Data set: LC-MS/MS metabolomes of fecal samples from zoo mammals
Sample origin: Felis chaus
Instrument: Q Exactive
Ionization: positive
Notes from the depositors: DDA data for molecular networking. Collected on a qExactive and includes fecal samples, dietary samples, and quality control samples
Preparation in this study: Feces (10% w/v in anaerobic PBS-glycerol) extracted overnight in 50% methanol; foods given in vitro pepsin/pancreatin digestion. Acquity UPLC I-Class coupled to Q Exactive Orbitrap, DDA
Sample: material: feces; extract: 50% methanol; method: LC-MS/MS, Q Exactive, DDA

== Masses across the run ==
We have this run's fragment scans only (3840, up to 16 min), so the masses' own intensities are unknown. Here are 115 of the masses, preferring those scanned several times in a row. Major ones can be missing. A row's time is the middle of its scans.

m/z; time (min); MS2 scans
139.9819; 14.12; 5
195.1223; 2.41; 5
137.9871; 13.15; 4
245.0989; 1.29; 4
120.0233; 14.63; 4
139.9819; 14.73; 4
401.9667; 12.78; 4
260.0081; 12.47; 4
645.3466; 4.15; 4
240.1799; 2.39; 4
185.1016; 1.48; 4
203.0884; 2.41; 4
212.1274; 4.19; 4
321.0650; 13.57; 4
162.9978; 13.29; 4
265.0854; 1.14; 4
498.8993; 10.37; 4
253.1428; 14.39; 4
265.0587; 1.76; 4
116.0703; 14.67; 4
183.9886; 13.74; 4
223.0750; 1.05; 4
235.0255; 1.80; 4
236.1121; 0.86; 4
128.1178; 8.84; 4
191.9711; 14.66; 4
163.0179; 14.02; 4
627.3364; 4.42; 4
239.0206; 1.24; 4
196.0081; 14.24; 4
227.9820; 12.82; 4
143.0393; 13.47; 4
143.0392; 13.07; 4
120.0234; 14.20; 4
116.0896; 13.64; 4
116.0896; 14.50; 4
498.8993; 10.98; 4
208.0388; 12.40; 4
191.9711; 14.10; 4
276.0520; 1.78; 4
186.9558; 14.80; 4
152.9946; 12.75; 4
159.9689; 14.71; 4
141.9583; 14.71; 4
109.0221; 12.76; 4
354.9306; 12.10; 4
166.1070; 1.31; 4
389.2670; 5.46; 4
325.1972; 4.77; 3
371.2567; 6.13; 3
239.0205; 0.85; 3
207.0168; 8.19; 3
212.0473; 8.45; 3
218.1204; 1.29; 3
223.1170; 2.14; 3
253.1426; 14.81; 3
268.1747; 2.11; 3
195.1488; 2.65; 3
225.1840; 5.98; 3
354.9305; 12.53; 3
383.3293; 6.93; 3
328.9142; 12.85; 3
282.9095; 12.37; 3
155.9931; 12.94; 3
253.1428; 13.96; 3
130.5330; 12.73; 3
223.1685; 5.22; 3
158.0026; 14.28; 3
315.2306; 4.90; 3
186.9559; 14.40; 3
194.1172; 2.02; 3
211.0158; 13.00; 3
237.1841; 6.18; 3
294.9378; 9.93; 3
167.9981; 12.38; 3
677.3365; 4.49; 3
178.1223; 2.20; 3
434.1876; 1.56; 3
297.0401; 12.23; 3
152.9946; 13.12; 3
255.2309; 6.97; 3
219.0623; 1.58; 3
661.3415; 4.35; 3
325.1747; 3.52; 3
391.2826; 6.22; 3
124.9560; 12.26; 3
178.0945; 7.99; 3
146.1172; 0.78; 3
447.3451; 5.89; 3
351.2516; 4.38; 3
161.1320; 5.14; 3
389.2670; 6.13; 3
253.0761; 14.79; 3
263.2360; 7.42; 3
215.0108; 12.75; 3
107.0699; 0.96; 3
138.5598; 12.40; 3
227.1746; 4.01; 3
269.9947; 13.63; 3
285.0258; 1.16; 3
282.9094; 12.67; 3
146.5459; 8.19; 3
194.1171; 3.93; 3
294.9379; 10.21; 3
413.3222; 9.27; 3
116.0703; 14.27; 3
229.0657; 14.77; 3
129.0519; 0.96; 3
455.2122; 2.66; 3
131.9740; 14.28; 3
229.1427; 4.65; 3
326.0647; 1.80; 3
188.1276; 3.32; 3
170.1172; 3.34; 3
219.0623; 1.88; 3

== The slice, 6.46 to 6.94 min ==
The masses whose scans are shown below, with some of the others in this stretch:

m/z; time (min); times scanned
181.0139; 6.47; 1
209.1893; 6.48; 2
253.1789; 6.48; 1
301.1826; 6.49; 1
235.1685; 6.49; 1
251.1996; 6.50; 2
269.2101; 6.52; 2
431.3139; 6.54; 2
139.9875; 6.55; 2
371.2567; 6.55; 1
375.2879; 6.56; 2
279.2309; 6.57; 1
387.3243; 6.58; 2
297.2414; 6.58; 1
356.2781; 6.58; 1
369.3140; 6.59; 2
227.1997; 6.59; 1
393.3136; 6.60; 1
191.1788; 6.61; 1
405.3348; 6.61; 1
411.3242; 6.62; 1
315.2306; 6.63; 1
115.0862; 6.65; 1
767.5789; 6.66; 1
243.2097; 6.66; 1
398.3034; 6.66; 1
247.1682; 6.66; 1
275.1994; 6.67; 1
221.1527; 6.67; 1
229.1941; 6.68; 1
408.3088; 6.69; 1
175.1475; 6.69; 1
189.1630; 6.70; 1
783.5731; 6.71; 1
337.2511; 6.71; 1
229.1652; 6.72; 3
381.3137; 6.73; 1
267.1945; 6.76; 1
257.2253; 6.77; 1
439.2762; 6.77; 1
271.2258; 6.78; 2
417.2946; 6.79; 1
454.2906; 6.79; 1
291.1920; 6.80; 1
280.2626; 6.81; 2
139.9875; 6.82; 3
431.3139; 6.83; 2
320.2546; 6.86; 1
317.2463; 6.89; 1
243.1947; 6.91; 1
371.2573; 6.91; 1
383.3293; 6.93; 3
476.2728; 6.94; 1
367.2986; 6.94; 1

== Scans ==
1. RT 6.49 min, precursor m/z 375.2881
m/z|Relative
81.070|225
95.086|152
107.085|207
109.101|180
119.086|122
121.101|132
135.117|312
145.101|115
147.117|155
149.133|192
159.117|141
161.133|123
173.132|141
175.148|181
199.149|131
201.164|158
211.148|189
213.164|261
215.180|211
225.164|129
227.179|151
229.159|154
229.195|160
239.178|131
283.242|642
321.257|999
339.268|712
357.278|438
Ion formula C24H39O3+; adduct and structure open. Estimated probability 0.99. Likely class: Steroids and steroid derivatives.
Assigned peaks:
  357.278 C24H37O2+ (H2O lost)
  339.268 C24H35O+ (2 H2O lost)
  321.257 C24H33+ (3 H2O lost)
  283.242 C21H31+ (C3H8O3 lost)
  229.195 C17H25+
  229.159 C16H21O+
  227.179 C17H23+
  215.180 C16H23+
  213.164 C16H21+
  201.164 C15H21+
  199.149 C15H19+
  175.148 C13H19+
  173.132 C13H17+
  161.133 C12H17+
  159.117 C12H15+
  149.133 C11H17+
  147.117 C11H15+
  145.101 C11H13+
  135.117 C10H15+
  121.101 C9H13+
  119.086 C9H11+
  109.101 C8H13+
  107.085 C8H11+
  95.086 C7H11+
  81.070 C6H9+

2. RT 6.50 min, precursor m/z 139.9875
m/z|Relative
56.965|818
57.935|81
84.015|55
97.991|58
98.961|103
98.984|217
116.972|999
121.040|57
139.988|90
Reads as inorganic or metal-containing ion. Estimated probability 0.80.

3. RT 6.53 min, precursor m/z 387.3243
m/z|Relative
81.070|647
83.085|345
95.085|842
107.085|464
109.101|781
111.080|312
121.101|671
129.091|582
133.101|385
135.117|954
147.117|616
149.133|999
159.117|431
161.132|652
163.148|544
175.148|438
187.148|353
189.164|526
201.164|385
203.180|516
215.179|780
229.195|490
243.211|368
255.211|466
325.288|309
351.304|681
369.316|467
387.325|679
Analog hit: 24(S)-hydroxycholesterol | CC(C)C(O)CCC(C)C1CCC2C3CC=C4CC(O)CCC4(C)C3CCC12C | [M+H-H2O]+ | delta +1.9793 | +O -CH2. That gives C26H43O2+. The formula is firmer than the structure.
Assigned peaks:
  387.325 C26H43O2+ (precursor)
  369.316 C26H41O+ (H2O lost)
  255.211 C19H27+
  229.195 C17H25+
  215.179 C16H23+
  203.180 C15H23+
  201.164 C15H21+
  189.164 C14H21+
  187.148 C14H19+
  175.148 C13H19+
  163.148 C12H19+
  161.132 C12H17+
  159.117 C12H15+
  149.133 C11H17+
  147.117 C11H15+
  135.117 C10H15+
  133.101 C10H13+
  129.091 C7H13O2+
  121.101 C9H13+
  111.080 C7H11O+
  109.101 C8H13+
  107.085 C8H11+
  95.085 C7H11+
  83.085 C6H11+
  81.070 C6H9+

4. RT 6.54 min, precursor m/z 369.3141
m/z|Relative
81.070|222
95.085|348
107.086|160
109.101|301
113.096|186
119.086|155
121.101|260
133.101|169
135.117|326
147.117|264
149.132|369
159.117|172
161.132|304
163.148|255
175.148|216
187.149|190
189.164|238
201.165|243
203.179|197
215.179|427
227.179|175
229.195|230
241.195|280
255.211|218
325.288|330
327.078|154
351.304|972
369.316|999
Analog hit: Lithocholic acid | CC(CCC(=O)O)C1CCC2C3CCC4CC(O)CCC4(C)C3CCC12C | [M+H-2H2O]+ | delta +28.0313 | +C2H4. That gives C26H41O+. The scaffold is a hypothesis.
Assigned peaks:
  369.316 C26H41O+ (precursor)
  351.304 C26H39+ (H2O lost)
  255.211 C19H27+
  241.195 C18H25+
  229.195 C17H25+
  227.179 C17H23+
  215.179 C16H23+
  203.179 C15H23+
  201.165 C15H21+
  189.164 C14H21+
  187.149 C14H19+
  175.148 C13H19+
  163.148 C12H19+
  161.132 C12H17+
  159.117 C12H15+
  149.132 C11H17+
  147.117 C11H15+
  135.117 C10H15+
  133.101 C10H13+
  121.101 C9H13+
  119.086 C9H11+
  113.096 C7H13O+
  109.101 C8H13+
  107.086 C8H11+
  95.085 C7H11+
  81.070 C6H9+

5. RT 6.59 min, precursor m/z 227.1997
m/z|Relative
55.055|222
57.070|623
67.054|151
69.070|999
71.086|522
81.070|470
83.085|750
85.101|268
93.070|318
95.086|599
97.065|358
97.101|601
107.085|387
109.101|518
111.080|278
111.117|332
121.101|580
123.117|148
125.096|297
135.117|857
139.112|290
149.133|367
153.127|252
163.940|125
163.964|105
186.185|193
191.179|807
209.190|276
Ion formula C14H27O2+; adduct and structure open. Estimated probability 1.00.
Assigned peaks:
  209.190 C14H25O+ (H2O lost)
  191.179 C14H23+ (2 H2O lost)
  153.127 C10H17O+ (C4H10O lost)
  149.133 C11H17+
  139.112 C9H15O+ (C5H12O lost)
  125.096 C8H13O+
  123.117 C9H15+
  121.101 C9H13+
  111.117 C8H15+
  111.080 C7H11O+
  109.101 C8H13+
  107.085 C8H11+
  97.101 C7H13+
  97.065 C6H9O+
  95.086 C7H11+
  93.070 C7H9+
  85.101 C6H13+
  83.085 C6H11+
  81.070 C6H9+
  71.086 C5H11+
  69.070 C5H9+
  67.054 C5H7+
  57.070 C4H9+
  55.055 C4H7+

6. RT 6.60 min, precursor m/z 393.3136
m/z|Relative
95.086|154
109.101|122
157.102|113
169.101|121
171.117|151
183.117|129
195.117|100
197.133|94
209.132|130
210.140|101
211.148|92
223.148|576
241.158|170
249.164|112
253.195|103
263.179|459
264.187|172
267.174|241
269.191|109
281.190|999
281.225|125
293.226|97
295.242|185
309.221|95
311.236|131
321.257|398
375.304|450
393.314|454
Ion formula C28H41O+; adduct and structure open. Estimated probability 0.99.
Assigned peaks:
  393.314 C28H41O+ (precursor)
  375.304 C28H39+ (H2O lost)
  321.257 C24H33+ (C4H8O lost)
  311.236 C22H31O+ (C6H10 lost)
  309.221 C22H29O+ (C6H12 lost)
  295.242 C22H31+ (C6H10O lost)
  293.226 C22H29+
  281.190 C20H25O+
  269.191 C19H25O+
  267.174 C19H23O+
  264.187 C20H24+•
  263.179 C20H23+
  253.195 C19H25+
  249.164 C19H21+
  241.158 C17H21O+
  223.148 C17H19+
  211.148 C16H19+
  210.140 C16H18+•
  209.132 C16H17+
  197.133 C15H17+
  195.117 C15H15+
  183.117 C14H15+
  171.117 C13H15+
  169.101 C13H13+
  157.102 C12H13+
  109.101 C8H13+
  95.086 C7H11+

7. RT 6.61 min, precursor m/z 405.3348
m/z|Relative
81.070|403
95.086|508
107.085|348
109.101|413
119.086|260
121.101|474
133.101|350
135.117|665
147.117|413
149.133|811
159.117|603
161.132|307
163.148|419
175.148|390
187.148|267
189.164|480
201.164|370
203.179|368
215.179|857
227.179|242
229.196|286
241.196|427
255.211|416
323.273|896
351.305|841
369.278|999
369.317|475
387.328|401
Tentative composition C26H45O3+. Estimated probability 0.88. Likely class: Steroids and steroid derivatives.
Assigned peaks:
  351.305 C26H39+ (3 H2O lost)
  323.273 C24H35+
  229.196 C17H25+
  215.179 C16H23+
  203.179 C15H23+
  201.164 C15H21+
  189.164 C14H21+
  187.148 C14H19+
  175.148 C13H19+
  163.148 C12H19+
  161.132 C12H17+
  159.117 C12H15+
  149.133 C11H17+
  147.117 C11H15+
  135.117 C10H15+
  133.101 C10H13+
  121.101 C9H13+
  119.086 C9H11+
  109.101 C8H13+
  107.085 C8H11+
  95.086 C7H11+
  81.070 C6H9+
Possible structures for C26H44O3 [M+H]+ (probability):
  CC(CCC(O)CCO)C1CCC2C3CC=C4CC(O)CCC4(C)C3CCC12C: 0.11
  not listed: 0.89

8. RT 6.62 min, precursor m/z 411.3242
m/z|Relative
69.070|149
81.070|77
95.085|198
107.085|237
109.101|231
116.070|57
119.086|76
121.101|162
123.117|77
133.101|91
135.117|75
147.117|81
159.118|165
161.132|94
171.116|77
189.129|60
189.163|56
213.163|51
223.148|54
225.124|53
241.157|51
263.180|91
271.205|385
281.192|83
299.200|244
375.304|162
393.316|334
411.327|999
Ion formula C28H43O2+; adduct and structure open. Estimated probability 0.98.
Assigned peaks:
  411.327 C28H43O2+ (precursor)
  393.316 C28H41O+ (H2O lost)
  375.304 C28H39+ (2 H2O lost)
  299.200 C20H27O2+
  271.205 C19H27O+
  223.148 C17H19+
  213.163 C16H21+
  171.116 C13H15+
  161.132 C12H17+
  159.118 C12H15+
  147.117 C11H15+
  135.117 C10H15+
  133.101 C10H13+
  123.117 C9H15+
  121.101 C9H13+
  119.086 C9H11+
  109.101 C8H13+
  107.085 C8H11+
  95.085 C7H11+
  81.070 C6H9+
  69.070 C5H9+

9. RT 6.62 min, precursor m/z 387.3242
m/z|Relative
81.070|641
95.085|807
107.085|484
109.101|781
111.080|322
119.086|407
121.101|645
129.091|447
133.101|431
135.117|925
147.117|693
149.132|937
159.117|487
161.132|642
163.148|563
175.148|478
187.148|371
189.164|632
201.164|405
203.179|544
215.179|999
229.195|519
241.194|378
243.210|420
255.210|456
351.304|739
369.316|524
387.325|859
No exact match. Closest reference: a known compound, CC(CCC(O)C(C)C(=O)O)C1CCC2C3C(O)CC4CC(O)CCC4(C)C3CCC12C ([M+H-2H2O]+ 415.3207), shifted by -27.9949 (-CO). That gives C26H43O2+. The scaffold is a hypothesis.
Assigned peaks:
  387.325 C26H43O2+ (precursor)
  369.316 C26H41O+ (H2O lost)
  255.210 C19H27+
  243.210 C18H27+
  241.194 C18H25+
  229.195 C17H25+
  215.179 C16H23+
  203.179 C15H23+
  201.164 C15H21+
  189.164 C14H21+
  187.148 C14H19+
  175.148 C13H19+
  163.148 C12H19+
  161.132 C12H17+
  159.117 C12H15+
  149.132 C11H17+
  147.117 C11H15+
  135.117 C10H15+
  133.101 C10H13+
  129.091 C7H13O2+
  121.101 C9H13+
  119.086 C9H11+
  111.080 C7H11O+
  109.101 C8H13+
  107.085 C8H11+
  95.085 C7H11+

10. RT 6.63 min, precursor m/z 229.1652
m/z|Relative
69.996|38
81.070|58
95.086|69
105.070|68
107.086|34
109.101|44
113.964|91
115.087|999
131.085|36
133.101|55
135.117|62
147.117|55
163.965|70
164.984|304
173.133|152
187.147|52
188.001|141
Ion formula C10H21N4O2+; adduct and structure open. This scan alone may not settle the call. Estimated probability 0.97.
Assigned peaks:
  115.087 C5H11N2O+
  109.101 C8H13+
  105.070 C8H9+
  95.086 C7H11+
  81.070 C6H9+

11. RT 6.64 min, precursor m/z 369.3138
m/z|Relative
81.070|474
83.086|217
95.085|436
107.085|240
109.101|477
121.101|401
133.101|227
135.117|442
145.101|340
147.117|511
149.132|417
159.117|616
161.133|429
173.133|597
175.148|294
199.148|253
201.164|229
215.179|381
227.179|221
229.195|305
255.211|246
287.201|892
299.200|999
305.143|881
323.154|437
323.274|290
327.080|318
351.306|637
Tentative composition C26H41O+. Estimated probability 0.89.
Assigned peaks:
  323.274 C24H35+ (C2H6O lost)
  255.211 C19H27+
  229.195 C17H25+
  227.179 C17H23+
  215.179 C16H23+
  201.164 C15H21+
  199.148 C15H19+
  175.148 C13H19+
  173.133 C13H17+
  161.133 C12H17+
  159.117 C12H15+
  149.132 C11H17+
  147.117 C11H15+
  145.101 C11H13+
  135.117 C10H15+
  133.101 C10H13+
  121.101 C9H13+
  109.101 C8H13+
  107.085 C8H11+
  95.085 C7H11+
  83.086 C6H11+
  81.070 C6H9+
Possible structures (probability):
  CC(C)C=CC(=O)C1CCC2C3CC=C4CCCCCC4(C)C3CCC12C as [M+H]+: 0.12
  C=C1C=C2CCC3C(CCC4(C)C(C(=O)CCC(C)C)CCC34)C2(C)CC1 as [M+H]+: 0.09
  CC(CC1=CCCC1)C1CCC2C3CC=C4CC(O)CCC4C3CCC12C as [M+H]+: 0.08
  CC#CCCC(C)C1CCC2C3CC=C4CC(O)CCC4(C)C3CCC12C as [M+H]+: 0.07
  CC(=O)CCCC(C)C1CCC2C3CC=C4CC(O)CCC4(C)C3CCC12C as [M+H-H2O]+: 0.06
  not listed: 0.58

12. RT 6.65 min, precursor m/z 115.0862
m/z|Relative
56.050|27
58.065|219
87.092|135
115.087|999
[M+H]+ of C5H10N2O; best candidate, uncertain: 1,3-Dimethyl-2-imidazolidinone, CN1CCN(C)C1=O. Estimated probability 0.68.
Assigned peaks:
  115.087 C5H11N2O+ (precursor)
  87.092 C4H11N2+ (CO lost)
  58.065 C3H8N+ (C2H3NO lost)
  56.050 C3H6N+ (C2H5NO lost)
Possible structures for C5H10N2O [M+H]+ (probability):
  1,3-Dimethyl-2-imidazolidinone, CN1CCN(C)C1=O: 0.68
  1-methylpiperazin-2-one, CN1CCNCC1=O: 0.07
  not listed: 0.25

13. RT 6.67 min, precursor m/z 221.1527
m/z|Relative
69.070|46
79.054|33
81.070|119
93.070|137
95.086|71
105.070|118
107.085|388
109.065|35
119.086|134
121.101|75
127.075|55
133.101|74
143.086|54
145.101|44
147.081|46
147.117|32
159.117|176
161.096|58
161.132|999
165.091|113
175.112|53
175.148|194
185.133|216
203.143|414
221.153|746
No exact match. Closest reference: Walleminone, C=C1CC(O)C(O)C(C)C(=O)CC2C1CC2(C)C ([M+H-H2O]+ 235.1693), shifted by -14.0157 (-CH2). Ion formula C14H21O2+. The formula is firmer than the structure.
Assigned peaks:
  221.153 C14H21O2+ (precursor)
  203.143 C14H19O+ (H2O lost)
  185.133 C14H17+ (2 H2O lost)
  175.148 C13H19+ (CH2O2 lost)
  175.112 C12H15O+ (C2H6O lost)
  165.091 C10H13O2+ (C4H8 lost)
  161.132 C12H17+ (C2H4O2 lost)
  161.096 C11H13O+ (C3H8O lost)
  159.117 C12H15+ (C2H6O2 lost)
  147.117 C11H15+ (C3H6O2 lost)
  147.081 C10H11O+ (C4H10O lost)
  145.101 C11H13+ (C3H8O2 lost)
  143.086 C11H11+
  133.101 C10H13+ (C4H8O2 lost)
  127.075 C7H11O2+ (C7H10 lost)
  121.101 C9H13+
  119.086 C9H11+
  109.065 C7H9O+
  107.085 C8H11+
  105.070 C8H9+
  95.086 C7H11+
  93.070 C7H9+
  81.070 C6H9+
  79.054 C6H7+
  69.070 C5H9+

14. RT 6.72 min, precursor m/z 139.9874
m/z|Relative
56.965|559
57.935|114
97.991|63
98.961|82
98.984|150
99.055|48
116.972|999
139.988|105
Reads as inorganic or metal-containing ion. Estimated probability 0.80.

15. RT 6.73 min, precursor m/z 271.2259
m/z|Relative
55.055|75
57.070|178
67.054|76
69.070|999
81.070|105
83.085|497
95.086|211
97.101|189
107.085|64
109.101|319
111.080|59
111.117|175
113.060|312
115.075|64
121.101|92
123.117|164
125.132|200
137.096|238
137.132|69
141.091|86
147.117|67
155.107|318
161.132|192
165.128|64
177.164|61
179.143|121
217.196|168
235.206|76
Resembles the [M+H]+ spectrum of FA 16:1 (m/z 255.2319); the precursor differs by +O. Likely C16H30O3, observed as [M+H]+. The formula is firmer than the structure.
Assigned peaks:
  177.164 C13H21+
  155.107 C9H15O2+
  141.091 C8H13O2+
  137.132 C10H17+
  137.096 C9H13O+
  125.132 C9H17+
  123.117 C9H15+
  121.101 C9H13+
  115.075 C6H11O2+
  113.060 C6H9O2+
  111.117 C8H15+
  111.080 C7H11O+
  109.101 C8H13+
  107.085 C8H11+
  97.101 C7H13+
  95.086 C7H11+
  83.085 C6H11+
  81.070 C6H9+
  69.070 C5H9+
  67.054 C5H7+
  57.070 C4H9+
  55.055 C4H7+

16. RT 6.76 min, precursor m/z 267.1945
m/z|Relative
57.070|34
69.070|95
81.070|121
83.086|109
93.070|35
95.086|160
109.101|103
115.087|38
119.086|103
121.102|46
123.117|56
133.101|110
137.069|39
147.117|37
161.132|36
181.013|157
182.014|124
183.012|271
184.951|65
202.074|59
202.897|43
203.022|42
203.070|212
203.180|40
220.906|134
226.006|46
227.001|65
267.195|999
Tentative composition C16H27O3+.

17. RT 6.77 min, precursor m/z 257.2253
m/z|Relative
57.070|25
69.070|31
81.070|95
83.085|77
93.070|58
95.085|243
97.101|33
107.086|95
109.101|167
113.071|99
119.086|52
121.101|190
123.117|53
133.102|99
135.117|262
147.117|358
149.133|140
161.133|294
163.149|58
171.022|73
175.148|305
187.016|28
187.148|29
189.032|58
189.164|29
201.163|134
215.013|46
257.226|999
Ion formula C19H29+; adduct and structure open. Estimated probability 1.00. Likely class: Steroids and steroid derivatives.
Assigned peaks:
  257.226 C19H29+ (precursor)
  201.163 C15H21+ (C4H8 lost)
  189.164 C14H21+ (C5H8 lost)
  187.148 C14H19+ (C5H10 lost)
  175.148 C13H19+ (C6H10 lost)
  163.149 C12H19+ (C7H10 lost)
  161.133 C12H17+ (C7H12 lost)
  149.133 C11H17+
  147.117 C11H15+
  135.117 C10H15+
  133.102 C10H13+
  123.117 C9H15+
  121.101 C9H13+
  119.086 C9H11+
  109.101 C8H13+
  107.086 C8H11+
  97.101 C7H13+
  95.085 C7H11+
  93.070 C7H9+
  83.085 C6H11+
  81.070 C6H9+
  69.070 C5H9+
  57.070 C4H9+
Possible structures (probability):
  Androstane-3,17-diol, CC12CCC3C(CCC4CC(O)CCC43C)C1CCC2O as [M+H-2H2O]+: 0.17
  CC12CCCC1C1CC=C3CC(O)CCC3(C)C1CC2 as [M+H-H2O]+: 0.09
  CC12CCCC=C1CCC1C2CCC2(C)C(O)CCC12 as [M+H-H2O]+: 0.09
  not listed: 0.65

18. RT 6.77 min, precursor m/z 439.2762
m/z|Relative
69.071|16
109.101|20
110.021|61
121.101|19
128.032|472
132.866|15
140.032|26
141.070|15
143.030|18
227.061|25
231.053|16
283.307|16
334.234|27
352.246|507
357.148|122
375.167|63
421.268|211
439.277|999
Ion C21H40N2NaO6+, likely [M+Na]+ of C21H40N2O6; structure open. Estimated probability 0.97. Likely class: Carboxylic acids and derivatives.
Assigned peaks:
  439.277 C21H40N2NaO6+ (precursor)
  421.268 C21H38N2NaO5+ (H2O lost)
  352.246 C18H35NNaO4+ (C3H5NO2 lost)
  140.032 C4H7NNaO3+
  128.032 C3H7NNaO3+
  110.021 C3H5NNaO2+
Possible structures for C21H40N2O6 [M+Na]+ (probability):
  CCCCCCCCCCCCCC(O)CC(=O)NCC(=O)NC(CO)C(=O)O (in silico): 0.07
  CC(C)CCCCCCCCCCC(O)CC(=O)NCC(=O)NC(CO)C(=O)O (in silico): 0.05
  not listed: 0.88

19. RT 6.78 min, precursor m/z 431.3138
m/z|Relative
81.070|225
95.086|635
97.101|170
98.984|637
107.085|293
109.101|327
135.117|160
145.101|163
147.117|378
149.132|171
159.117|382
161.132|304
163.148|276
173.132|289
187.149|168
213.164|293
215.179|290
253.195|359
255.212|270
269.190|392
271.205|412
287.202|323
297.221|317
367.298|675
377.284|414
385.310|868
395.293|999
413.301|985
Ion formula C27H43O4+; adduct and structure open. Estimated probability 0.98.
Assigned peaks:
  385.310 C26H41O2+ (CH2O2 lost)
  377.284 C27H37O+ (3 H2O lost)
  367.298 C26H39O+ (CH2O2 + H2O lost)
  297.221 C21H29O+
  271.205 C19H27O+
  269.190 C19H25O+
  255.212 C19H27+
  253.195 C19H25+
  215.179 C16H23+
  213.164 C16H21+
  187.149 C14H19+
  173.132 C13H17+
  163.148 C12H19+
  161.132 C12H17+
  159.117 C12H15+
  149.132 C11H17+
  147.117 C11H15+
  145.101 C11H13+
  135.117 C10H15+
  109.101 C8H13+
  107.085 C8H11+
  97.101 C7H13+
  95.086 C7H11+
  81.070 C6H9+
Possible structures for C27H42O4 [M+H]+ (probability):
  3,7-Dioxo-5alpha-cholestan-26-oic acid, CC(CCCC(C)C1CCC2C3C(=O)CC4CC(=O)CCC4(C)C3CCC12C)C(=O)O: 0.23
  not listed: 0.77

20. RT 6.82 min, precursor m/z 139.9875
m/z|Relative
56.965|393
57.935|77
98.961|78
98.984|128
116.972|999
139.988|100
Reads as inorganic or metal-containing ion. Estimated probability 0.80.

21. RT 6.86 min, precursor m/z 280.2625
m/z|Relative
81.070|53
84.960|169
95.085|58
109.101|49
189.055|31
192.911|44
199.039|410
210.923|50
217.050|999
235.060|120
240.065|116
Tentative composition C18H34NO+. Another ion of the same compound would help confirm this. Some main peaks are unassigned, so the spectrum may be mixed.

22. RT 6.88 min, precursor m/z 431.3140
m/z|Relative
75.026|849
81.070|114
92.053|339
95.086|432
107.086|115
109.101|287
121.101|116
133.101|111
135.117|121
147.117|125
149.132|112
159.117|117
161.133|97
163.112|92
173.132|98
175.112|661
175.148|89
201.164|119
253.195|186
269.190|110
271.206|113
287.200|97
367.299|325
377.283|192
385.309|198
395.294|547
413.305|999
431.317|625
[M+H]+ of C27H42O4; best candidate, uncertain: 3beta-hydroxycholest-5-en-7-one-26-oate, CC(CCCC(C)C1CCC2C3C(=O)C=C4CC(O)CCC4(C)C3CCC12C)C(=O)O. Estimated probability 0.50. Likely class: Steroids and steroid derivatives.
Assigned peaks:
  431.317 C27H43O4+ (precursor)
  413.305 C27H41O3+ (H2O lost)
  395.294 C27H39O2+ (2 H2O lost)
  385.309 C26H41O2+ (CH2O2 lost)
  377.283 C27H37O+ (3 H2O lost)
  367.299 C26H39O+ (CH2O2 + H2O lost)
  287.200 C19H27O2+
  271.206 C19H27O+
  269.190 C19H25O+
  253.195 C19H25+
  201.164 C15H21+
  175.148 C13H19+
  175.112 C12H15O+
  173.132 C13H17+
  163.112 C11H15O+
  161.133 C12H17+
  159.117 C12H15+
  149.132 C11H17+
  147.117 C11H15+
  135.117 C10H15+
  133.101 C10H13+
  121.101 C9H13+
  109.101 C8H13+
  107.086 C8H11+
  95.086 C7H11+
  81.070 C6H9+
Possible structures for C27H42O4 [M+H]+ (probability):
  3beta-hydroxycholest-5-en-7-one-26-oate, CC(CCCC(C)C1CCC2C3C(=O)C=C4CC(O)CCC4(C)C3CCC12C)C(=O)O: 0.50
  CC(CCCC(C)C1CCC2C3CCC4CC(=O)C=C(O)C4(C)C3CCC12C)C(=O)O: 0.04
  not listed: 0.46

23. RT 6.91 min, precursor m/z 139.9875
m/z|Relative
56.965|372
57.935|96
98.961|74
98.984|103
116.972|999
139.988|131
Reads as inorganic or metal-containing ion. Estimated probability 0.80.

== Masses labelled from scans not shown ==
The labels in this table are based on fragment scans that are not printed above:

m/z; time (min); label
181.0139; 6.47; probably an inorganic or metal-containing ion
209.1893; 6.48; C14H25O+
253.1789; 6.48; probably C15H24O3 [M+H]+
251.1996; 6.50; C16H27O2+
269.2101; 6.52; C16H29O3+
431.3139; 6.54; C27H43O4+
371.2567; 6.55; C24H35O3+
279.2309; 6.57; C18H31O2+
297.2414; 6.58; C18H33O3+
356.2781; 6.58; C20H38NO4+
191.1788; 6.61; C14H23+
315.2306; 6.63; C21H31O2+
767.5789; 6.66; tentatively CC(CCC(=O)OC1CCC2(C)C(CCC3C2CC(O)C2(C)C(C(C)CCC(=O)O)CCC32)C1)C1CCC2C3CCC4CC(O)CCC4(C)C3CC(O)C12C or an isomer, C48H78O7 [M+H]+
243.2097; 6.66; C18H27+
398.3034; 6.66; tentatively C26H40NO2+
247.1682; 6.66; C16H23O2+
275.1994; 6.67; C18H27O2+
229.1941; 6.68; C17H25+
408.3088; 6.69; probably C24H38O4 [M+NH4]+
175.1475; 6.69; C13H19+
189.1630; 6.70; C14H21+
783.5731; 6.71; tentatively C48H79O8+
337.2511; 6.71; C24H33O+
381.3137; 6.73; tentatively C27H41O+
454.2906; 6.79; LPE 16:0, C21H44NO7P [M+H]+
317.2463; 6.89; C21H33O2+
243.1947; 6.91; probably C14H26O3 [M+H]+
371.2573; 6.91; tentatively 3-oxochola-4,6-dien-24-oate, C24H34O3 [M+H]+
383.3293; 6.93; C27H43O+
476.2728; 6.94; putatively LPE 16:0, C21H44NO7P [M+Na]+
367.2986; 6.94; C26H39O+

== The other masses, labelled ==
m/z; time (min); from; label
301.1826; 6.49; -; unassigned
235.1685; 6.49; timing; probably [M+H-H2O]+ of the molecule that gives 253.1789 (C15H24O3)
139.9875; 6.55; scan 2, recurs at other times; probably an inorganic or metal-containing ion (perhaps background, or a peak's tail)
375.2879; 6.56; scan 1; C24H39O3+
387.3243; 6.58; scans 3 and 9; C26H43O2+
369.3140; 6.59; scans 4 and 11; C26H41O+
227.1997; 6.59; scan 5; C14H27O2+
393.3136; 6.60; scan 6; C28H41O+
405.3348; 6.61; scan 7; tentatively C26H45O3+
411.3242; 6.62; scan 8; C28H43O2+
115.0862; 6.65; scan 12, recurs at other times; tentatively 1,3-Dimethyl-2-imidazolidinone, C5H10N2O [M+H]+ (perhaps background, or a peak's tail)
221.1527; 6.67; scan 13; C14H21O2+
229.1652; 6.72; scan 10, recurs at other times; probably C10H21N4O2+ (perhaps background, or a peak's tail)
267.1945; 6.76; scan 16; tentatively C16H27O3+
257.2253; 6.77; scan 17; C19H29+
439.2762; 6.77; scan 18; probably C21H40N2O6 [M+Na]+
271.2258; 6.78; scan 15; probably C16H30O3 [M+H]+
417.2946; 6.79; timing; probably [M+H]+ of the molecule that gives 439.2762 (C21H40N2O6)
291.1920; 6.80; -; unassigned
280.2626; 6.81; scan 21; tentatively C18H34NO+ (the spectrum may be mixed)
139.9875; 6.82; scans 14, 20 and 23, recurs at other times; probably an inorganic or metal-containing ion (perhaps background, or a peak's tail)
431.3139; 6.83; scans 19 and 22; tentatively 3beta-hydroxycholest-5-en-7-one-26-oate, C27H42O4 [M+H]+
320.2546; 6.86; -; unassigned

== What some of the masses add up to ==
- At 6.48 min, 2 masses probably come from one molecule, C15H24O3: 253.1789 [M+H]+ and 235.1685 [M+H-H2O]+.
- At 6.77 min, 2 masses probably come from one molecule, C21H40N2O6: 439.2762 [M+Na]+ and 417.2946 [M+H]+.